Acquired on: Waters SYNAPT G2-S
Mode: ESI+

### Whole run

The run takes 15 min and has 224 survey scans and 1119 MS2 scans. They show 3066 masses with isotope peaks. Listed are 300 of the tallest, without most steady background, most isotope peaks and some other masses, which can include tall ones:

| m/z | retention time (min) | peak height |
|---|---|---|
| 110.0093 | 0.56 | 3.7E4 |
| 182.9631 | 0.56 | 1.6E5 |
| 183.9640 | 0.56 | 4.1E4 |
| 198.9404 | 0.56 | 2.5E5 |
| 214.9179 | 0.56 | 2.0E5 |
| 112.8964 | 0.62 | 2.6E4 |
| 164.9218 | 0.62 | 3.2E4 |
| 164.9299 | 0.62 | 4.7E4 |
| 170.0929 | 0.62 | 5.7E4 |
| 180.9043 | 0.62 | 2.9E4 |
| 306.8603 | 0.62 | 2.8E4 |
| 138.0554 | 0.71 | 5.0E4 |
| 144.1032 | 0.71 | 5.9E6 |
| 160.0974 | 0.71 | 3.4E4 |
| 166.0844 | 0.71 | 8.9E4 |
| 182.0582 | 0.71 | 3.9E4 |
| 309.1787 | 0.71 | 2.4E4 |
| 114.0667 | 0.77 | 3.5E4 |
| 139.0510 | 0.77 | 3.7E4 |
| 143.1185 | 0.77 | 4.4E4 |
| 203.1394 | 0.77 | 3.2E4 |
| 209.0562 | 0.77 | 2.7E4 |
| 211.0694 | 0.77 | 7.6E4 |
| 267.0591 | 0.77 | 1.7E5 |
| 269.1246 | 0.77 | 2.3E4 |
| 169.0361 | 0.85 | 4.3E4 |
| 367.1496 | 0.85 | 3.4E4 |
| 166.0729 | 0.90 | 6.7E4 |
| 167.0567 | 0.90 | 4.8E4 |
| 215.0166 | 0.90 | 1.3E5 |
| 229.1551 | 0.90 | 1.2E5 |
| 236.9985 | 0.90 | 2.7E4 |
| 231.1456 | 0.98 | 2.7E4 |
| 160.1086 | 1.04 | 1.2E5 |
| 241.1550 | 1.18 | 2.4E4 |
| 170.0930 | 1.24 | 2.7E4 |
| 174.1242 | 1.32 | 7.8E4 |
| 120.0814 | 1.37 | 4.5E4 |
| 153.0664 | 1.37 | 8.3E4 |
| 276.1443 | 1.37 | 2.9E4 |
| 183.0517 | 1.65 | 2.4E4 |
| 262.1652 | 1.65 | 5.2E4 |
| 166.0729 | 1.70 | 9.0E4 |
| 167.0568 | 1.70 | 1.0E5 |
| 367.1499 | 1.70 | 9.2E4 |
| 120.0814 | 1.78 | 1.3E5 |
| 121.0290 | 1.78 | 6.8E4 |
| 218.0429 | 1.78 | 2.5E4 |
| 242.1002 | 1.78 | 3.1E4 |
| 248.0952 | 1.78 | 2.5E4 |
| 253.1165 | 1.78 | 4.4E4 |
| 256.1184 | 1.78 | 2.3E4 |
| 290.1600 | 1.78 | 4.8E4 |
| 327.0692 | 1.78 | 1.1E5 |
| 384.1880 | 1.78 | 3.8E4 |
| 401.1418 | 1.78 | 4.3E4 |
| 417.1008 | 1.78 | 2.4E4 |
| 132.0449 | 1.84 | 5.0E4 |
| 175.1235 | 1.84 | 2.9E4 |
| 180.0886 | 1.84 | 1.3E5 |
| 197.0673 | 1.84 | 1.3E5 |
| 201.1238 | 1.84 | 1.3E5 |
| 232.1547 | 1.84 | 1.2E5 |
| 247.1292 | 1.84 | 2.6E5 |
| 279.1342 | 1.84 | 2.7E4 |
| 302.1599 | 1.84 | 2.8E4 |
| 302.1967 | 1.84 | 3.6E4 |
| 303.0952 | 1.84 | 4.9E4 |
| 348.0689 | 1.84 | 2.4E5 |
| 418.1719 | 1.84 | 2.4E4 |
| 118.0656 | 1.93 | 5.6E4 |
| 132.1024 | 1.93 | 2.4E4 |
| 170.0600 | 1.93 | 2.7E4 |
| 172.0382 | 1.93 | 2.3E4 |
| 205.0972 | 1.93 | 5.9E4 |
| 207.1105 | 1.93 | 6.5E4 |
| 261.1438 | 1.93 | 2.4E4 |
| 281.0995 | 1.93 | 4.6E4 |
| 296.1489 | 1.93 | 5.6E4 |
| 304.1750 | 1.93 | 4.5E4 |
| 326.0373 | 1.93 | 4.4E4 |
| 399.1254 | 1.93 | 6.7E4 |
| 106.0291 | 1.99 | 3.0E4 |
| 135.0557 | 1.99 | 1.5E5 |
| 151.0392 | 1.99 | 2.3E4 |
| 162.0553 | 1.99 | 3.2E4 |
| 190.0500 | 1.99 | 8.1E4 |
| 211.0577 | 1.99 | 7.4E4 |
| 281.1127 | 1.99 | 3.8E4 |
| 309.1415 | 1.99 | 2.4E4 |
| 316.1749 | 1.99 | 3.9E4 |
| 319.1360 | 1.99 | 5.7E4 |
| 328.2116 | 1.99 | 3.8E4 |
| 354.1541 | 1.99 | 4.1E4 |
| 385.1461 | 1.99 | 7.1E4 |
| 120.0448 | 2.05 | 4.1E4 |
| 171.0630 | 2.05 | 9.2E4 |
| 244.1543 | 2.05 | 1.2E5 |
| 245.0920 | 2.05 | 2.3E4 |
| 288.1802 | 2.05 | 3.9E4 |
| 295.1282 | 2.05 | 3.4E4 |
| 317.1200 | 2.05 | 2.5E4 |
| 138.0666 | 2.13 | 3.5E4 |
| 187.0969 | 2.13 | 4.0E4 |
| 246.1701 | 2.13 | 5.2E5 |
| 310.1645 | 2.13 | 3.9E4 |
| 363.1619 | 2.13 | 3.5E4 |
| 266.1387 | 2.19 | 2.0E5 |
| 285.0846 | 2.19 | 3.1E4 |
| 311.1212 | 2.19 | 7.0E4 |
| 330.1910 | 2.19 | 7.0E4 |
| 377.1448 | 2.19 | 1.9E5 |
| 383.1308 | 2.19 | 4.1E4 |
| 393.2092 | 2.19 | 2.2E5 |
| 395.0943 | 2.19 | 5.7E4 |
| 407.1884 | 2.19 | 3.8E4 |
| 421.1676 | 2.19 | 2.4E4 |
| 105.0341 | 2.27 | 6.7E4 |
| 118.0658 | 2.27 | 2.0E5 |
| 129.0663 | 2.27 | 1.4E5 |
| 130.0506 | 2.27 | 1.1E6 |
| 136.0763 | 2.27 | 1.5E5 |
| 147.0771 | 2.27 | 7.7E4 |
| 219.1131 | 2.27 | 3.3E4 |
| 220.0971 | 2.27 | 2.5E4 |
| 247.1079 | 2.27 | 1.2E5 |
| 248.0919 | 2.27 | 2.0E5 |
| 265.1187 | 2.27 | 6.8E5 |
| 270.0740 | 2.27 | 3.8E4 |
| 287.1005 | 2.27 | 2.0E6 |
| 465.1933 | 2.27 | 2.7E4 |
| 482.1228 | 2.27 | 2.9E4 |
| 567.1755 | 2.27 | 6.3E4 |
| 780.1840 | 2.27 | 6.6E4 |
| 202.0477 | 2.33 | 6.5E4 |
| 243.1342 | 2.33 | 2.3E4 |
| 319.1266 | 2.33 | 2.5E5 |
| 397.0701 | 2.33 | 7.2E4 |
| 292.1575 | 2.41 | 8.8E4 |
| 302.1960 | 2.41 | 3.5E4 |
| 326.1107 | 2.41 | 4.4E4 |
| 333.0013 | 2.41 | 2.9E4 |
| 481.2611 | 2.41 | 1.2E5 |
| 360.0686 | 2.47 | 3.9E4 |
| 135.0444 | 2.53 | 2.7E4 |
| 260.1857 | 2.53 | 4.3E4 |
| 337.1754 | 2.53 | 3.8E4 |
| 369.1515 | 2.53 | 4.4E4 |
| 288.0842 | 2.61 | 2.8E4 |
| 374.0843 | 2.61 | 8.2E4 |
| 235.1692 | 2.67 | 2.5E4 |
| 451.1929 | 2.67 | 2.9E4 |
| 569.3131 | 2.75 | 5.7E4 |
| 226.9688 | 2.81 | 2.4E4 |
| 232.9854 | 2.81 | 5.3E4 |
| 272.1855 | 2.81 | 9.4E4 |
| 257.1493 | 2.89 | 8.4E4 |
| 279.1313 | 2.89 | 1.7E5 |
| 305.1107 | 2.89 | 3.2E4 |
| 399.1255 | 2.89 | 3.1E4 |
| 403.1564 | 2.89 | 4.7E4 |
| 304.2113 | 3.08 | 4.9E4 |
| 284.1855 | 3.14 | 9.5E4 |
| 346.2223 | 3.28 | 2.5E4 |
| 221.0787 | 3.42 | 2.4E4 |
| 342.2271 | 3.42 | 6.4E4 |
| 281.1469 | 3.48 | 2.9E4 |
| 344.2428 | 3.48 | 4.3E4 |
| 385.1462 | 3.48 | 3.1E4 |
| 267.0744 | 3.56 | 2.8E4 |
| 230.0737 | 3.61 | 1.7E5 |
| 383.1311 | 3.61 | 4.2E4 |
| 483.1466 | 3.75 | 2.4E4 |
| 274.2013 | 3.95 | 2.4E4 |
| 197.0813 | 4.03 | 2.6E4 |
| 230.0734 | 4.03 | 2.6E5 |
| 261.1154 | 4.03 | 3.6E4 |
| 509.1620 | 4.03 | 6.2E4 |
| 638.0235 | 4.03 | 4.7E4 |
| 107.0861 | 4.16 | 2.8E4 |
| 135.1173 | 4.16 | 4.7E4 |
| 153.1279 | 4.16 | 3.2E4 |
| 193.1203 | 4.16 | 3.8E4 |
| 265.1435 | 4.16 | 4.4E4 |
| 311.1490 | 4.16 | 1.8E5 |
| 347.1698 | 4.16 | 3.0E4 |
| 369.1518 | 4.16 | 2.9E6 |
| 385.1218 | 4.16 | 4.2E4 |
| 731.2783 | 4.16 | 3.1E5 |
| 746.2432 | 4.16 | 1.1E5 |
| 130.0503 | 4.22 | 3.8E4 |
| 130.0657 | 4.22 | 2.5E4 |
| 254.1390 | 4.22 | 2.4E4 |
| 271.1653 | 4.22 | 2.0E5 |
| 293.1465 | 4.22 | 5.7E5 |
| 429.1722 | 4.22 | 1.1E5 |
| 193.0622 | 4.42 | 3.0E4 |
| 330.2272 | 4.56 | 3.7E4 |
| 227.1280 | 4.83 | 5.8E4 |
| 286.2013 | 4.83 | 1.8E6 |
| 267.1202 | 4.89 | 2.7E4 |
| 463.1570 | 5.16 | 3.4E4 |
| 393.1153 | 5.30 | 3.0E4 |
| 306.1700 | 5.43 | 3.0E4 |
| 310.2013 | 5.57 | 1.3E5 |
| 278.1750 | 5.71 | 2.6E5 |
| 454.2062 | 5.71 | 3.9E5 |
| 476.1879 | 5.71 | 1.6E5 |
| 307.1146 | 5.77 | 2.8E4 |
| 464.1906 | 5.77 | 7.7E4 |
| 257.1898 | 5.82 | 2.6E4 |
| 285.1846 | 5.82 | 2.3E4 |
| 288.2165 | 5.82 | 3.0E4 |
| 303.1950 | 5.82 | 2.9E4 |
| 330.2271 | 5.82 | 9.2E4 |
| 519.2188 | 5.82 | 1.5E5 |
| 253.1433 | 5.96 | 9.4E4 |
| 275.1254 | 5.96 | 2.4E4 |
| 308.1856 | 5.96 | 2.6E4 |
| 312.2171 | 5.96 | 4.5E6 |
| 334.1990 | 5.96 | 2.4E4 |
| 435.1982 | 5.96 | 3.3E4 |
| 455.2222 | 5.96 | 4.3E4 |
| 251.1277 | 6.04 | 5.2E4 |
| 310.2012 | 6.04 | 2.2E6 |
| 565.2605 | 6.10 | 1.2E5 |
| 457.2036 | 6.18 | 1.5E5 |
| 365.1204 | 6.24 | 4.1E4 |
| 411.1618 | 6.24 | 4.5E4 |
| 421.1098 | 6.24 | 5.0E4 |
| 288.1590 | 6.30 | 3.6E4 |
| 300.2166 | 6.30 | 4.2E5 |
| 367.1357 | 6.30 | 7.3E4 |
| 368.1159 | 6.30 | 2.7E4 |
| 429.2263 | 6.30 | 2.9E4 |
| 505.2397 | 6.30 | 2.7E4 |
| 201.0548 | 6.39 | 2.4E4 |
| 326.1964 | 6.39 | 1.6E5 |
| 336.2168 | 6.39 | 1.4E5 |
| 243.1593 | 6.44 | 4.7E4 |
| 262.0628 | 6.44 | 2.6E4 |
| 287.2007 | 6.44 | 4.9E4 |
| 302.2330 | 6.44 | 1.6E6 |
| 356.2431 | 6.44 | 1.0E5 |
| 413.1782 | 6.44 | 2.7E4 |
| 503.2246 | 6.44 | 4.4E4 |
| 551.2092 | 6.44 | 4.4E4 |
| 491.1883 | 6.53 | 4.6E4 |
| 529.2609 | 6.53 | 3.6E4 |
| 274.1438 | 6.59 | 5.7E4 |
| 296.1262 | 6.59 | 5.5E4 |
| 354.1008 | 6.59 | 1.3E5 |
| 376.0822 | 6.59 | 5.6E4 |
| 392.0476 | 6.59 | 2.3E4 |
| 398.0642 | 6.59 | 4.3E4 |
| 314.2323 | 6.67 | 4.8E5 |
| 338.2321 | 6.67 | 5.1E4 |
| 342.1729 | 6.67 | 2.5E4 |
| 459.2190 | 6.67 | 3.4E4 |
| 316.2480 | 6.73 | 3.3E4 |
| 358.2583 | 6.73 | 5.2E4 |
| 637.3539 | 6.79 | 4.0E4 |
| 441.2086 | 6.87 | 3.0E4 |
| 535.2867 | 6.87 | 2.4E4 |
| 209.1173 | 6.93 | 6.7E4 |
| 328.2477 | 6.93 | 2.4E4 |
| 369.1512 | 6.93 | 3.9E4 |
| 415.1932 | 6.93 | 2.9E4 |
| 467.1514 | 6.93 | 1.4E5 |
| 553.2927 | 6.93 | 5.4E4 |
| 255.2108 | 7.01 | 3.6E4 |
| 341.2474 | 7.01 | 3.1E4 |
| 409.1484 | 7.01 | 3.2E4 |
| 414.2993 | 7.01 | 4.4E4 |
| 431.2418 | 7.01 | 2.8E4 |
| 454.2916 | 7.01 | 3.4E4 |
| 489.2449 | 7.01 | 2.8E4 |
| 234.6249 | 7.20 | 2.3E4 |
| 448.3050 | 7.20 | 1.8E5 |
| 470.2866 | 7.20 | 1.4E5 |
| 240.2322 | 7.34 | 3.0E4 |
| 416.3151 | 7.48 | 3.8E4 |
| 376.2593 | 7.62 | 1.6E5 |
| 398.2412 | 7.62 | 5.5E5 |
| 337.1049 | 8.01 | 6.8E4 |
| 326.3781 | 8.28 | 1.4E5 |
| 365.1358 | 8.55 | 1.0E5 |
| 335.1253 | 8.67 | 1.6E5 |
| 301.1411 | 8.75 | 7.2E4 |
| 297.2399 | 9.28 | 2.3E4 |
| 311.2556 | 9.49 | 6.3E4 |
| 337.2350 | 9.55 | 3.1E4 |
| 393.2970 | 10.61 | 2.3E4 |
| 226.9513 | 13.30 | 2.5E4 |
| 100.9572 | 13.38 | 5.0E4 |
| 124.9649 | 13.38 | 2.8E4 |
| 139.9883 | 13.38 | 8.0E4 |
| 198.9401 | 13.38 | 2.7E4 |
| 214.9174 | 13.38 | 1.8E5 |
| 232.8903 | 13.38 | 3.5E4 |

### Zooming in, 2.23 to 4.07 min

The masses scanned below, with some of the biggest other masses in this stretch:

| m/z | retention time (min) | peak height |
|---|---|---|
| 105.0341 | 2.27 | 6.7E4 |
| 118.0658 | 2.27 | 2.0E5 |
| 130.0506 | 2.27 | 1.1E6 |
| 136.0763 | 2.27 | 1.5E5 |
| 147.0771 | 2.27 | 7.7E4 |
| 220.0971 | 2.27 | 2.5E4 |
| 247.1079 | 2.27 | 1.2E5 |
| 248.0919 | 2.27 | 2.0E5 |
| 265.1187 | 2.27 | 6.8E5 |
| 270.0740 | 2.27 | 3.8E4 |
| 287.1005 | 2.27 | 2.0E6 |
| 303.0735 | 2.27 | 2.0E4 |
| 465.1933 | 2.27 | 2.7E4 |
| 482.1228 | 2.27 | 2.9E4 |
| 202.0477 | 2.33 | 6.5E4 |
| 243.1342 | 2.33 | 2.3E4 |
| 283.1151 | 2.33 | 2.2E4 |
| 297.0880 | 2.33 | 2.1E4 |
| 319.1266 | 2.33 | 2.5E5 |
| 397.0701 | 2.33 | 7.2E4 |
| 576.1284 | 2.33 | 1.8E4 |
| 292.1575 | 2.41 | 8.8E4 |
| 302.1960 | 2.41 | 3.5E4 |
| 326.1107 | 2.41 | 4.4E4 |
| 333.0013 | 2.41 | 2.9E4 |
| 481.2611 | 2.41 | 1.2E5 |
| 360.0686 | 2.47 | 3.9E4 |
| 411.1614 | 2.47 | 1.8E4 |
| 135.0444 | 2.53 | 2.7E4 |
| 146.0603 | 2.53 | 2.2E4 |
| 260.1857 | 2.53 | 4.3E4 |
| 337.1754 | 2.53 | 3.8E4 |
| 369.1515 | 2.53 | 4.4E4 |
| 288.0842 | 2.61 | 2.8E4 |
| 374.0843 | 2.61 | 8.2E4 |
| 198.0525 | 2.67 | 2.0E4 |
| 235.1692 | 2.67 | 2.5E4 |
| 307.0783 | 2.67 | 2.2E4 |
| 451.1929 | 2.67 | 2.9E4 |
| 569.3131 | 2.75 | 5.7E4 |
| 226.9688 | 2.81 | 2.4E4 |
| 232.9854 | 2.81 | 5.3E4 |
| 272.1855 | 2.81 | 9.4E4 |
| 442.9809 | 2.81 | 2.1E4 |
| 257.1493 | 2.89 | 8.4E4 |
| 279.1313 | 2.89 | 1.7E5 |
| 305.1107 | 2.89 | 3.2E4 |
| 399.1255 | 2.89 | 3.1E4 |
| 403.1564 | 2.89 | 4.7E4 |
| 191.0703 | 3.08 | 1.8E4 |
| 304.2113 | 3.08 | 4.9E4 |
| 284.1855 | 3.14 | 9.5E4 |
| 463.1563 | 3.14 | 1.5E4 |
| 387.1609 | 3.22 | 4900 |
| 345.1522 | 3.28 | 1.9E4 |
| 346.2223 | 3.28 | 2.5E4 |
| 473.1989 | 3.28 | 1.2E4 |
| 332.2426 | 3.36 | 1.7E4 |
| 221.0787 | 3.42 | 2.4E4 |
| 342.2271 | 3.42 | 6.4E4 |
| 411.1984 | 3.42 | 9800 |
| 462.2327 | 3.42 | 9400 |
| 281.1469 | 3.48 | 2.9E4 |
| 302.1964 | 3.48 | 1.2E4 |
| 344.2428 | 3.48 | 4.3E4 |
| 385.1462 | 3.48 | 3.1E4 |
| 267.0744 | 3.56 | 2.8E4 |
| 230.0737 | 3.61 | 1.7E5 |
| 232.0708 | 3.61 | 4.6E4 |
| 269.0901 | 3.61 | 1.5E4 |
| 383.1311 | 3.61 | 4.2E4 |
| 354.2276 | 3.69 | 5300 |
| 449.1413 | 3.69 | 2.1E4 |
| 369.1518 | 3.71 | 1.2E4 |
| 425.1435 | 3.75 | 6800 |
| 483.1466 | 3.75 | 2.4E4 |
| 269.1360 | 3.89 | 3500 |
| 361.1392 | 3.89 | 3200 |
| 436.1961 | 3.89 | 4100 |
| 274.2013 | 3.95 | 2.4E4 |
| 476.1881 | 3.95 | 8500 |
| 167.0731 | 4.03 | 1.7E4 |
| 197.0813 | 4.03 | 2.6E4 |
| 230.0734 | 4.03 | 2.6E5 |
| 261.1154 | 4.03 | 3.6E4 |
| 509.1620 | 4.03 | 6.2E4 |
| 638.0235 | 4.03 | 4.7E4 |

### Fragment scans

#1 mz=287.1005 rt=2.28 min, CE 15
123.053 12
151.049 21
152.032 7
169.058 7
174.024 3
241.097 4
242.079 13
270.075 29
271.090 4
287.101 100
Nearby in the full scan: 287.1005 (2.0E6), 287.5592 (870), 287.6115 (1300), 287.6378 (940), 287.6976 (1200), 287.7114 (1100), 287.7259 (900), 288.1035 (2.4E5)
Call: The ion is C13H16N2NaO4+. Class: Carboxylic acids and derivatives.
Possible structures for C13H16N2O4 [M+Na]+ (probability): Phenylacetylglutamine, NC(=O)CCC(NC(=O)Cc1ccccc1)C(=O)O, p=0.11 | something else, p=0.89
Fragment ions: m/z 123.053 C4H8N2NaO+ (loss of C9H8O3) | m/z 151.049 C5H8N2NaO2+ (loss of C8H8O2) | m/z 152.032 C5H7NNaO3+ (loss of C8H9NO) | m/z 169.058 C5H10N2NaO3+ (loss of C8H6O) | m/z 241.097 C12H14N2NaO2+ (loss of CH2O2) | m/z 242.079 C12H13NNaO3+ (loss of CH3NO) | m/z 270.075 C13H13NNaO4+ (loss of NH3) | m/z 287.101 precursor

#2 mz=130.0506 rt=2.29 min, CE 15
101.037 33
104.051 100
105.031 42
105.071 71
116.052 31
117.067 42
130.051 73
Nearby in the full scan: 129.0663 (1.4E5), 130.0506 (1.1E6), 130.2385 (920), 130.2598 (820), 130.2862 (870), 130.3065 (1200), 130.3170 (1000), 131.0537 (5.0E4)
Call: Ion formula probably C5H8NO3+. A better scan would help confirm this. Some main peaks are unassigned, so the spectrum may be mixed.

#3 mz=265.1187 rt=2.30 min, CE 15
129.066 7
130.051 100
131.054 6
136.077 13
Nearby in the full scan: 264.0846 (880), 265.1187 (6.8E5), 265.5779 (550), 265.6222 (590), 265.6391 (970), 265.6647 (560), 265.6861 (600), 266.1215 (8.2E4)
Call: Appears at about the same time as scan 1, and together they fit one molecule, C13H16N2O4, as [M+Na]+ there and [M+H]+ here. C13H16N2O4, seen as [M+H]+; assigned to Phenylacetylglutamine, NC(=O)CCC(NC(=O)Cc1ccccc1)C(=O)O.
Possible structures for C13H16N2O4 [M+H]+ (probability): Phenylacetylglutamine, NC(=O)CCC(NC(=O)Cc1ccccc1)C(=O)O, p=0.93 | something else, p=0.07
Fragment ions: m/z 129.066 C5H9N2O2+ (loss of C8H8O2) | m/z 130.051 C5H8NO3+ from *C(CCC(N)=O)C(=O)O

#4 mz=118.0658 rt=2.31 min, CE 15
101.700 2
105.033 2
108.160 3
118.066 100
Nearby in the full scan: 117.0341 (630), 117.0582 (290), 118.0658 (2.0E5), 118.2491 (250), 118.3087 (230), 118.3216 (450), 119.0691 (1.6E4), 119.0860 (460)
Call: The ion is C8H8N+. Another ion of the same compound would help confirm this.

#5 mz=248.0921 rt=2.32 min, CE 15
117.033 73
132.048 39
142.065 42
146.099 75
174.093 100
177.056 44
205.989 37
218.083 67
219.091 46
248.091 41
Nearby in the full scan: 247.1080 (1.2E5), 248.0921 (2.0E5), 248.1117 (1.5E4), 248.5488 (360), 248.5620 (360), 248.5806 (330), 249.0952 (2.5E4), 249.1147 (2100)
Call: Ion formula probably C13H14NO4+. A better scan would help confirm this.

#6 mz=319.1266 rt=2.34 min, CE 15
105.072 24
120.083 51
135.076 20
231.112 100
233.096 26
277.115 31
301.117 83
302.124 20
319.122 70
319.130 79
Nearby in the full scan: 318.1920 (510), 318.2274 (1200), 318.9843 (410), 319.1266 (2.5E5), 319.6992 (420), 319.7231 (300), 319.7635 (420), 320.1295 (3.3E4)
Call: Likely formula C14H20N2O5 ([M+Na]+, ion C14H20N2NaO5+). A better scan would help confirm this.
Possible structures for C14H20N2O5 [M+Na]+ (probability): CC(=O)NC(CCCCn1c(C=O)ccc1CO)C(=O)O (in silico), p=0.18 | CC=CC1CC(C(=O)O)N2C(=O)CC(O)C(NC(C)=O)C12, p=0.06 | something else, p=0.76
Fragment ions: m/z 135.076 C4H11N2O3+ (loss of C10H9NaO2) | m/z 277.115 C12H18N2NaO4+ (loss of C2H2O) | m/z 301.117 C14H18N2NaO4+ (loss of H2O) | m/z 319.130 precursor

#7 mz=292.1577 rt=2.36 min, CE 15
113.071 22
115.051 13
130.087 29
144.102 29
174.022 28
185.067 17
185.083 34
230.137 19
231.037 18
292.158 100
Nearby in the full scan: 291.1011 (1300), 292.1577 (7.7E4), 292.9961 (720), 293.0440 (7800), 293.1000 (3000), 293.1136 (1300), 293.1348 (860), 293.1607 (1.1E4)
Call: By mass alone: 130.087 C6H12NO2+.

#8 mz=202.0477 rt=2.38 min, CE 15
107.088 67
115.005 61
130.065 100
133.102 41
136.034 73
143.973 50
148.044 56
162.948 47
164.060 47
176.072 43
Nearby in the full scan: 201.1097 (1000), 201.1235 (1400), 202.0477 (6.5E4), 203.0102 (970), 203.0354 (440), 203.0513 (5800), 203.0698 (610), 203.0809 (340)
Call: Ion formula probably C9H9NNaO3+. Another ion of the same compound would help confirm this. Some main peaks are unassigned, so the spectrum may be mixed.

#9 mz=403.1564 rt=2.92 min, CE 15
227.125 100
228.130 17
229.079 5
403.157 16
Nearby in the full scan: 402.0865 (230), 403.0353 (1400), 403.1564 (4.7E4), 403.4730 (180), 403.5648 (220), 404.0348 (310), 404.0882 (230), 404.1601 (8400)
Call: The ion is C16H28NaO10+.
Fragment ions: m/z 227.125 C10H20NaO4+ (loss of C6H8O6) | m/z 403.157 precursor

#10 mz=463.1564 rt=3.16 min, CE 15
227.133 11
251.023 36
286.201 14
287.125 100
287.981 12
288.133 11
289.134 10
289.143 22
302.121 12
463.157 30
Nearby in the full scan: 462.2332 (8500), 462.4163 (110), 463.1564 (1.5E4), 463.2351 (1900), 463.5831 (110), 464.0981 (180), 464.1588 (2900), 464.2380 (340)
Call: Likely formula C21H28O10 ([M+Na]+, ion C21H28NaO10+). A better scan would help confirm this.
Possible structures for C21H28O10 [M+Na]+ (probability): gamma-CEHC glucuronide, Cc1c(OC2OC(C(=O)O)C(O)C(O)C2O)cc2c(c1C)OC(C)(CCC(=O)O)CC2, p=0.40 | something else, p=0.60
Fragment ions: m/z 287.125 C15H20NaO4+ (loss of C6H8O6) | m/z 463.157 precursor

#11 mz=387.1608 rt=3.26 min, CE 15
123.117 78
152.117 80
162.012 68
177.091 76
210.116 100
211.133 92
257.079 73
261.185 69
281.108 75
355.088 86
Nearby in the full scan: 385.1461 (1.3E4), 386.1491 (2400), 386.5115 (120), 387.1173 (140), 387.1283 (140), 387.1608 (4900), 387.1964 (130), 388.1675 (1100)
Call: The ion is C16H28NaO9+. A better scan would help confirm this. Some main peaks are unassigned, so the spectrum may be mixed.

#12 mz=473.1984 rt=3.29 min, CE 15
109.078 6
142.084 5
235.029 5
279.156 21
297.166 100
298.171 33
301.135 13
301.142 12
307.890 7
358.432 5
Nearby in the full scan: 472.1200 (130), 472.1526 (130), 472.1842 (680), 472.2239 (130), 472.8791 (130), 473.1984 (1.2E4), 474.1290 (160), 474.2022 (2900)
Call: Likely formula C20H34O11 ([M+Na]+, ion C20H34NaO11+). A better scan would help confirm this.
Fragment ions: m/z 279.156 C14H24NaO4+ (loss of C6H10O7) | m/z 297.166 C14H26NaO5+ (loss of C6H8O6) | m/z 301.142 C18H21O4+

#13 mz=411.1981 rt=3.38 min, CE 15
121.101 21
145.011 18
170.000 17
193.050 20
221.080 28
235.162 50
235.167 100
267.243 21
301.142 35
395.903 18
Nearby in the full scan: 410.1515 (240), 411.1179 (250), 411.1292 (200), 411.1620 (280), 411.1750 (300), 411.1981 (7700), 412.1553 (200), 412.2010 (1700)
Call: Precursor loses C6H8O6 to 235.167. By mass alone: 121.101 C9H13+.

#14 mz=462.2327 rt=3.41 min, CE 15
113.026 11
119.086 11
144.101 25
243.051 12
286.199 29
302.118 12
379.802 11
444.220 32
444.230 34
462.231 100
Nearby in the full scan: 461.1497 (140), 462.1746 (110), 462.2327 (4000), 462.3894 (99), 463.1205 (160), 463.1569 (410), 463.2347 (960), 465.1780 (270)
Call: Precursor loses C6H8O6 to 286.199. By mass alone: 119.086 C9H11+.

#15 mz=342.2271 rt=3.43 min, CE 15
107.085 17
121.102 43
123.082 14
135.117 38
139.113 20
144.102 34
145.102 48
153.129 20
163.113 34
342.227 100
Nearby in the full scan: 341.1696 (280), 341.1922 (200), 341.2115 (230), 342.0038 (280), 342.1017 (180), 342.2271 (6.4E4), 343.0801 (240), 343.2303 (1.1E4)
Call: Ion formula probably C18H32NO5+. A better scan would help confirm this.
Fragment ions: m/z 107.085 C8H11+ | m/z 121.102 C9H13+ | m/z 123.082 C8H11O+ | m/z 135.117 C10H15+ | m/z 139.113 C9H15O+ | m/z 144.102 C7H14NO2+ (loss of C11H18O3) | m/z 145.102 C11H13+ | m/z 163.113 C11H15O+ (loss of C7H17NO4) | m/z 342.227 precursor

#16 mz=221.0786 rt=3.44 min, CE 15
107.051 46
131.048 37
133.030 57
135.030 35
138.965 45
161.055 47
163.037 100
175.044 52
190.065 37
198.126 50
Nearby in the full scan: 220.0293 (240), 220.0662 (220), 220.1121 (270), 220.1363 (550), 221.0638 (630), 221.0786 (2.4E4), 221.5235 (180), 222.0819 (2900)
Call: Unknown.

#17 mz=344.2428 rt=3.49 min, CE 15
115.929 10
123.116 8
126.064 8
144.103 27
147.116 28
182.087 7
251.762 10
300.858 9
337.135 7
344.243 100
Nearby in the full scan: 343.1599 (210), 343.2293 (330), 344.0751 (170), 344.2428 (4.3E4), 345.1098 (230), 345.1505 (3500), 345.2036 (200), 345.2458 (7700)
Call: Ion formula probably C18H34NO5+.

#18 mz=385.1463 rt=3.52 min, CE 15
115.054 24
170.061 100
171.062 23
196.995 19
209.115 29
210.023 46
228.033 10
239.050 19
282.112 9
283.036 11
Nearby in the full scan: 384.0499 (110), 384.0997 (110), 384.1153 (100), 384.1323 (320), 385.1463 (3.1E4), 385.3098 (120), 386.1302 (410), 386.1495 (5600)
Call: The ion is C16H26NaO9+. A better scan would help confirm this. Some main peaks are unassigned, so the spectrum may be mixed.

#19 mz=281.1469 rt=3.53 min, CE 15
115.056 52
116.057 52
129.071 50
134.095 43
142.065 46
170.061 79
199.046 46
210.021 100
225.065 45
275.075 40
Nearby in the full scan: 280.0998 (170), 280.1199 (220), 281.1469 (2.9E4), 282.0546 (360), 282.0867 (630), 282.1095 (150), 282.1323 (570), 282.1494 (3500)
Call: Ion formula probably C12H22N2NaO4+. Another ion of the same compound would help confirm this. Some main peaks are unassigned, so the spectrum may be mixed.

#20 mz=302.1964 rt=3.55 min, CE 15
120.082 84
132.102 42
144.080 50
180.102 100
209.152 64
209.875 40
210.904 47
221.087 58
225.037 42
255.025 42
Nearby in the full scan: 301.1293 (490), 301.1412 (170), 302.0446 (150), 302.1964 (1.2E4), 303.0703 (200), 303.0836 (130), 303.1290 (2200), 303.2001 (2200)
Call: Ion formula probably C15H28NO5+. Another ion of the same compound would help confirm this. Some main peaks are unassigned, so the spectrum may be mixed.

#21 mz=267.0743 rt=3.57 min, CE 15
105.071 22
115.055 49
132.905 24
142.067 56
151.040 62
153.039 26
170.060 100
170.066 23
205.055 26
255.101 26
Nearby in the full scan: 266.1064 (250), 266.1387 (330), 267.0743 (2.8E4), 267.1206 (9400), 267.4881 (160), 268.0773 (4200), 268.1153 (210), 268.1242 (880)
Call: Ion formula probably C13H12N2NaO3+. A better scan would help confirm this. Some main peaks are unassigned, so the spectrum may be mixed.

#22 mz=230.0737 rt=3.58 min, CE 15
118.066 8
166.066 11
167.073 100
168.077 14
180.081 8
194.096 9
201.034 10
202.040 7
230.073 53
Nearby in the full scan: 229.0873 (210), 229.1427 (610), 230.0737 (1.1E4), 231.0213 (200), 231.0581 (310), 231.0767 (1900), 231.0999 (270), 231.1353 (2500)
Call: The ion is C14H13ClN+.
Possible structures for C14H14ClNO [M+H-H2O]+ (probability): 3-(4-chlorophenyl)-3-pyridin-2-ylpropan-1-ol, OCCC(c1ccc(Cl)cc1)c1ccccn1, p=0.19 | something else, p=0.81
Fragment ions: m/z 118.066 C8H8N+ (loss of C6H5Cl) | m/z 166.066 C12H8N+ (loss of C2H5Cl) | m/z 180.081 C13H10N+ (loss of CH3Cl) | m/z 194.096 C14H12N+ (loss of HCl) | m/z 202.040 C12H9ClN+ (loss of C2H4) | m/z 230.073 precursor

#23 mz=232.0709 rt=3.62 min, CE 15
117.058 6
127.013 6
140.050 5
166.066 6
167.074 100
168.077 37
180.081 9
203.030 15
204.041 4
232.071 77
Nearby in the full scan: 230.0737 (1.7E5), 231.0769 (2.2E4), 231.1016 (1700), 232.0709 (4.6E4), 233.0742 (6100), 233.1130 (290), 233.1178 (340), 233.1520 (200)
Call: Ion formula probably C14H13ClN+. What was isolated is the M+2 isotope of that ion.

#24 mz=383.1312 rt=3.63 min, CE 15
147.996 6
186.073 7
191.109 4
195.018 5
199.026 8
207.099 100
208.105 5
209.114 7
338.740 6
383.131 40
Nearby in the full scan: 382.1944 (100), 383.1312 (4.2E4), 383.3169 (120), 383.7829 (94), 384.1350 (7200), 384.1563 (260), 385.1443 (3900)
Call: Likely formula C16H24O9 ([M+Na]+, ion C16H24NaO9+). A better scan would help confirm this.
Fragment ions: m/z 199.026 C8H7O6+ (loss of C8H17NaO3) | m/z 207.099 C10H16NaO3+ (loss of C6H8O6) | m/z 209.114 C10H18NaO3+ (loss of C6H6O6) | m/z 383.131 precursor

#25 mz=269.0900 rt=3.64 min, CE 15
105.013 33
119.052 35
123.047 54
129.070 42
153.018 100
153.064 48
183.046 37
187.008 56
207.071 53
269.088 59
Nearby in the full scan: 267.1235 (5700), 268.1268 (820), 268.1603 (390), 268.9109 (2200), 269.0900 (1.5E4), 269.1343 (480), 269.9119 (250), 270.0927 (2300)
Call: By mass alone: 129.070 C10H9+.

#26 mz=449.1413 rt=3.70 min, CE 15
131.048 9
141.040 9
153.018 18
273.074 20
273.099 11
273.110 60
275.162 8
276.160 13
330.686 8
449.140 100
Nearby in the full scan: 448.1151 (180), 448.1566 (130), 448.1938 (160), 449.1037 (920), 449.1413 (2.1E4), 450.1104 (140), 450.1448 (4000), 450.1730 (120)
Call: Likely formula C20H26O10 ([M+Na]+, ion C20H26NaO10+). A better scan would help confirm this.
Fragment ions: m/z 131.048 C7H8NaO+ | m/z 141.040 C3H9O6+ | m/z 153.018 C7H5O4+ | m/z 273.099 C12H17O7+ (loss of C8H9NaO3) | m/z 273.110 C14H18NaO4+ (loss of C6H8O6) | m/z 449.140 precursor

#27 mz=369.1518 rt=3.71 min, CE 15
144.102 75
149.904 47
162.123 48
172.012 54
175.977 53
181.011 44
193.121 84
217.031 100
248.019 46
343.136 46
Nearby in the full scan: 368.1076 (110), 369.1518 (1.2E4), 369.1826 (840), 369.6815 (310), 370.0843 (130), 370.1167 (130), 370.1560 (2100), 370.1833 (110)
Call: Ion formula probably C16H26NaO8+. Some main peaks are unassigned, so the spectrum may be mixed.

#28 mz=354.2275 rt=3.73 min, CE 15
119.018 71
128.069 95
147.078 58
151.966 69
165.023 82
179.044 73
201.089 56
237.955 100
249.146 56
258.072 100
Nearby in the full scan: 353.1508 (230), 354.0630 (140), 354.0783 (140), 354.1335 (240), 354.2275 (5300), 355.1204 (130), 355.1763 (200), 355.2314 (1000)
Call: Ion formula probably C19H32NO5+. A better scan would help confirm this. Some main peaks are unassigned, so the spectrum may be mixed.

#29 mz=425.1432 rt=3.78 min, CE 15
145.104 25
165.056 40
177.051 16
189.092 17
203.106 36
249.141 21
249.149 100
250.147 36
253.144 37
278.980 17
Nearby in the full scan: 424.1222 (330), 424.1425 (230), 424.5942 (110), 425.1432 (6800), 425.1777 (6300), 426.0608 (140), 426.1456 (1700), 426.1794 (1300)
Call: Ion formula probably C20H25O10+. A better scan would help confirm this. The spectrum may be mixed.
Fragment ions: m/z 165.056 C9H9O3+ | m/z 189.092 C12H13O2+ | m/z 203.106 C13H15O2+ | m/z 249.149 C15H21O3+ (loss of C5H4O7) | m/z 253.144 C14H21O4+ (loss of C6H4O6)

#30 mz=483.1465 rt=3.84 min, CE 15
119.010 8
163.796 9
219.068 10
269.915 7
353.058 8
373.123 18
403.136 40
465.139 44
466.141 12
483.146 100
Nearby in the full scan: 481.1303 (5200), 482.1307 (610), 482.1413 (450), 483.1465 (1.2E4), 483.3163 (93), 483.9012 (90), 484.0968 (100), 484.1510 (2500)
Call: Ion formula probably C20H28NaO12+. A better scan would help confirm this.
Fragment ions: m/z 119.010 C5H4NaO2+ | m/z 373.123 C18H22NaO7+ (loss of C2H6O5) | m/z 403.136 C19H24NaO8+ (loss of CH4O4) | m/z 465.139 C20H26NaO11+ (loss of H2O) | m/z 483.146 precursor

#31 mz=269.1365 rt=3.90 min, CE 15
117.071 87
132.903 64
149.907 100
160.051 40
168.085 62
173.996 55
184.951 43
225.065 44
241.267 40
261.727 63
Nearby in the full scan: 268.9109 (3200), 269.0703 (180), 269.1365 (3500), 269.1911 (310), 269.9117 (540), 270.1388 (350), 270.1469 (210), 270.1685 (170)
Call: By mass alone: 117.071 C9H9+. The spectrum may be mixed.

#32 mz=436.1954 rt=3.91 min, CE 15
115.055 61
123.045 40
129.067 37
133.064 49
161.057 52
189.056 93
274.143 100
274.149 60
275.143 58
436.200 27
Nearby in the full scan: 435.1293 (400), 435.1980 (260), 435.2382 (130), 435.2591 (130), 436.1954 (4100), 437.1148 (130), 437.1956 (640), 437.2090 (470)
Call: The ion is C22H30NO8+. A better scan would help confirm this.

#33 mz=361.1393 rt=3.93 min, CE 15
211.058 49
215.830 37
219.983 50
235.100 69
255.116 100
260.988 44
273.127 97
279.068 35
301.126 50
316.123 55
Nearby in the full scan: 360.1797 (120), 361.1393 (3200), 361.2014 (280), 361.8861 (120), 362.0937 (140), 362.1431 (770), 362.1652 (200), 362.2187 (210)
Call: Ion formula probably C18H21N2O6+. A better scan would help confirm this. Some main peaks are unassigned, so the spectrum may be mixed.

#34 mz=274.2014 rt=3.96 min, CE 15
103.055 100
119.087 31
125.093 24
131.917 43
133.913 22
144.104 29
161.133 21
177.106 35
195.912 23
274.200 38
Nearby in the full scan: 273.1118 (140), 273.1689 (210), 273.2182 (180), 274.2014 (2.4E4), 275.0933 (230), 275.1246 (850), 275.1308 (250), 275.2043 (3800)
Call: No annotation.

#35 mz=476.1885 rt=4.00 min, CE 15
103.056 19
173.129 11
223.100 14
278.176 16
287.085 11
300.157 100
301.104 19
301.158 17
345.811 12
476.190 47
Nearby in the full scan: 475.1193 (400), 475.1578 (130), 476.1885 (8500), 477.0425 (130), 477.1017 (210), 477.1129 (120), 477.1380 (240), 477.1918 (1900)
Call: Likely formula C22H31NO9 ([M+Na]+, ion C22H31NNaO9+). Another ion of the same compound would help confirm this.
Fragment ions: m/z 278.176 C16H24NO3+ (loss of C6H7NaO6) | m/z 300.157 C16H23NNaO3+ (loss of C6H8O6) | m/z 301.104 C15H18NaO5+ (loss of C7H13NO4) | m/z 476.190 precursor

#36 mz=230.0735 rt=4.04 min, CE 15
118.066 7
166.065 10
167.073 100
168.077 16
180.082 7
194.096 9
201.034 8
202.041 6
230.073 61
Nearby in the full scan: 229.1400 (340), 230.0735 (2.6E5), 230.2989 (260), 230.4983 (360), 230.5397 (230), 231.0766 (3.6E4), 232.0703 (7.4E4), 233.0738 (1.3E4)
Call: The ion is C14H13ClN+.
Possible structures for C14H14ClNO [M+H-H2O]+ (probability): 3-(4-chlorophenyl)-3-pyridin-2-ylpropan-1-ol, OCCC(c1ccc(Cl)cc1)c1ccccn1, p=0.19 | something else, p=0.81
Fragment ions: m/z 118.066 C8H8N+ (loss of C6H5Cl) | m/z 166.065 C12H8N+ (loss of C2H5Cl) | m/z 180.082 C13H10N+ (loss of CH3Cl) | m/z 194.096 C14H12N+ (loss of HCl) | m/z 202.041 C12H9ClN+ (loss of C2H4) | m/z 230.073 precursor

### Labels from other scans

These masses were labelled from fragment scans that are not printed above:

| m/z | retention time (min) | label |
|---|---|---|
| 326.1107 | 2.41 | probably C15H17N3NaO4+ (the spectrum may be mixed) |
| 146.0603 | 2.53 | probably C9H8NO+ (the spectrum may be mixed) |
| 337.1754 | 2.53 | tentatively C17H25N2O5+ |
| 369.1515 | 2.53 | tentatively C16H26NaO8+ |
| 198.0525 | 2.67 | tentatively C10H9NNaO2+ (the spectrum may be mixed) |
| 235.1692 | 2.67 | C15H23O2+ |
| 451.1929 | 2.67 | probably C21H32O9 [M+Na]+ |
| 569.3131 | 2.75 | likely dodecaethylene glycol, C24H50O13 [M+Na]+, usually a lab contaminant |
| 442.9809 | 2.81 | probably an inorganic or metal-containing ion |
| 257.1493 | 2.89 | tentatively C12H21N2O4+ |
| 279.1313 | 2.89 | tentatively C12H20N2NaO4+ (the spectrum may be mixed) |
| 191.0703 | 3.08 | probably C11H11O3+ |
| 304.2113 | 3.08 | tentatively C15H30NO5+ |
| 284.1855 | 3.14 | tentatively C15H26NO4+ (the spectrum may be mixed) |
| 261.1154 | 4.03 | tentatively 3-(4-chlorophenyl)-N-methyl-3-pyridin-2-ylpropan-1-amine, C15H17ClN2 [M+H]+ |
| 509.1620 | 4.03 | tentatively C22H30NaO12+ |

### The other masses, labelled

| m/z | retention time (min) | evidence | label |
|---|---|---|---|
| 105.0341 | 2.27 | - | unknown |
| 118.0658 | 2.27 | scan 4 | probably C8H8N+ |
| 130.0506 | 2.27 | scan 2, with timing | C5H8NO3+, probably an in-source fragment of the molecule that gives 265.1187 (Phenylacetylglutamine) |
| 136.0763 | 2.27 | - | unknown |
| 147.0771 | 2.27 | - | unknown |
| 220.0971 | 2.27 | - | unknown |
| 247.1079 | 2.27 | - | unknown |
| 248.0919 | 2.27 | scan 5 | tentatively C13H14NO4+ |
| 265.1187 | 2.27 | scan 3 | Phenylacetylglutamine, C13H16N2O4 [M+H]+ |
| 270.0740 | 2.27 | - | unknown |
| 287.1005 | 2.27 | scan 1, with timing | probably [M+Na]+ of the molecule that gives 265.1187 (Phenylacetylglutamine) |
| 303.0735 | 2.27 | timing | probably [M+K]+ of the molecule that gives 265.1187 (Phenylacetylglutamine) |
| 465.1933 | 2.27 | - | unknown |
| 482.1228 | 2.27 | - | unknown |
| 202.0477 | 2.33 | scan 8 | tentatively C9H9NNaO3+ (the spectrum may be mixed) |
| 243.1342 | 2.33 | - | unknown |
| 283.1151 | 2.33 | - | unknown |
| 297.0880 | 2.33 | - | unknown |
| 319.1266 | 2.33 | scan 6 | probably C14H20N2O5 [M+Na]+ |
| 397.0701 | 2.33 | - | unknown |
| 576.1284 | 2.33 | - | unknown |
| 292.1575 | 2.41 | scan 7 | unknown |
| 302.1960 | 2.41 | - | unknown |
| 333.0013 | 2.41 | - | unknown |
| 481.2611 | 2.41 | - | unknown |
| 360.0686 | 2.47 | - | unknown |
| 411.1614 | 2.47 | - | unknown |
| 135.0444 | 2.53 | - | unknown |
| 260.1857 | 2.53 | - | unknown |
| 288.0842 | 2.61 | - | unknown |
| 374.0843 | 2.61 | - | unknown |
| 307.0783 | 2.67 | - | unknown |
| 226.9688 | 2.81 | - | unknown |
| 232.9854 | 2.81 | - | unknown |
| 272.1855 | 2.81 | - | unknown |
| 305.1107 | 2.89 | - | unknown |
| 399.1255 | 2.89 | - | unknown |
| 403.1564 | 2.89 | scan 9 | C16H28NaO10+ |
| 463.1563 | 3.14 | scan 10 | probably C21H28O10 [M+Na]+ |
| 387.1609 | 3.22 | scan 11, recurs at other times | probably C16H28NaO9+ (the spectrum may be mixed) (perhaps background, or a peak's tail) |
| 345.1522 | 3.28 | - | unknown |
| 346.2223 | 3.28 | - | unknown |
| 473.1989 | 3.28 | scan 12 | probably C20H34O11 [M+Na]+ |
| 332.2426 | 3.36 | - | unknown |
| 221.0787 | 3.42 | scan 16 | unknown |
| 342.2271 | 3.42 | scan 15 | tentatively C18H32NO5+ |
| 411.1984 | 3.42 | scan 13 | unknown |
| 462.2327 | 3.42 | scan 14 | unknown |
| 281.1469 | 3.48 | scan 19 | tentatively C12H22N2NaO4+ (the spectrum may be mixed) |
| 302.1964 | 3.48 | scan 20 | tentatively C15H28NO5+ (the spectrum may be mixed) |
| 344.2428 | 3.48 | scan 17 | tentatively C18H34NO5+ |
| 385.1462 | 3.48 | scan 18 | probably C16H26NaO9+ (the spectrum may be mixed) |
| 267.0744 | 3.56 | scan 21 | tentatively C13H12N2NaO3+ (the spectrum may be mixed) |
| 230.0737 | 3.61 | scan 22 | C14H13ClN+ |
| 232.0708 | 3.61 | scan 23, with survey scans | probably an isotope peak of 230.0737 |
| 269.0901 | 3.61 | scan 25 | unknown |
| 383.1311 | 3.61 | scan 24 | probably C16H24O9 [M+Na]+ |
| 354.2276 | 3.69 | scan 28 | tentatively C19H32NO5+ (the spectrum may be mixed) |
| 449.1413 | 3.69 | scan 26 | probably C20H26O10 [M+Na]+ |
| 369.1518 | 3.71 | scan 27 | tentatively C16H26NaO8+ (the spectrum may be mixed) |
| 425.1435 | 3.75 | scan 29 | tentatively C20H25O10+ (the spectrum may be mixed) |
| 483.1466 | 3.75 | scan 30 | tentatively C20H28NaO12+ |
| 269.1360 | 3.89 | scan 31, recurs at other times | unknown (perhaps background, or a peak's tail) |
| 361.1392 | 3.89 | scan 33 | tentatively C18H21N2O6+ (the spectrum may be mixed) |
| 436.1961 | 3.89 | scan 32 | probably C22H30NO8+ |
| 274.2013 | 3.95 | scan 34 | unknown |
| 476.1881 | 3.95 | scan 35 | probably C22H31NO9 [M+Na]+ |
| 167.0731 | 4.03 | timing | probably an in-source fragment of the molecule that gives 230.0734 (C14H13ClN+) |
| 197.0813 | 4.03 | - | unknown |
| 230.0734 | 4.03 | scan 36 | C14H13ClN+ |
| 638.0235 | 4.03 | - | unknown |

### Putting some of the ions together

- At 2.27 min, 4 masses probably come from one molecule, Phenylacetylglutamine (C13H16N2O4): 265.1187 [M+H]+, 287.1005 [M+Na]+, 303.0735 [M+K]+ and 130.0506 fragment.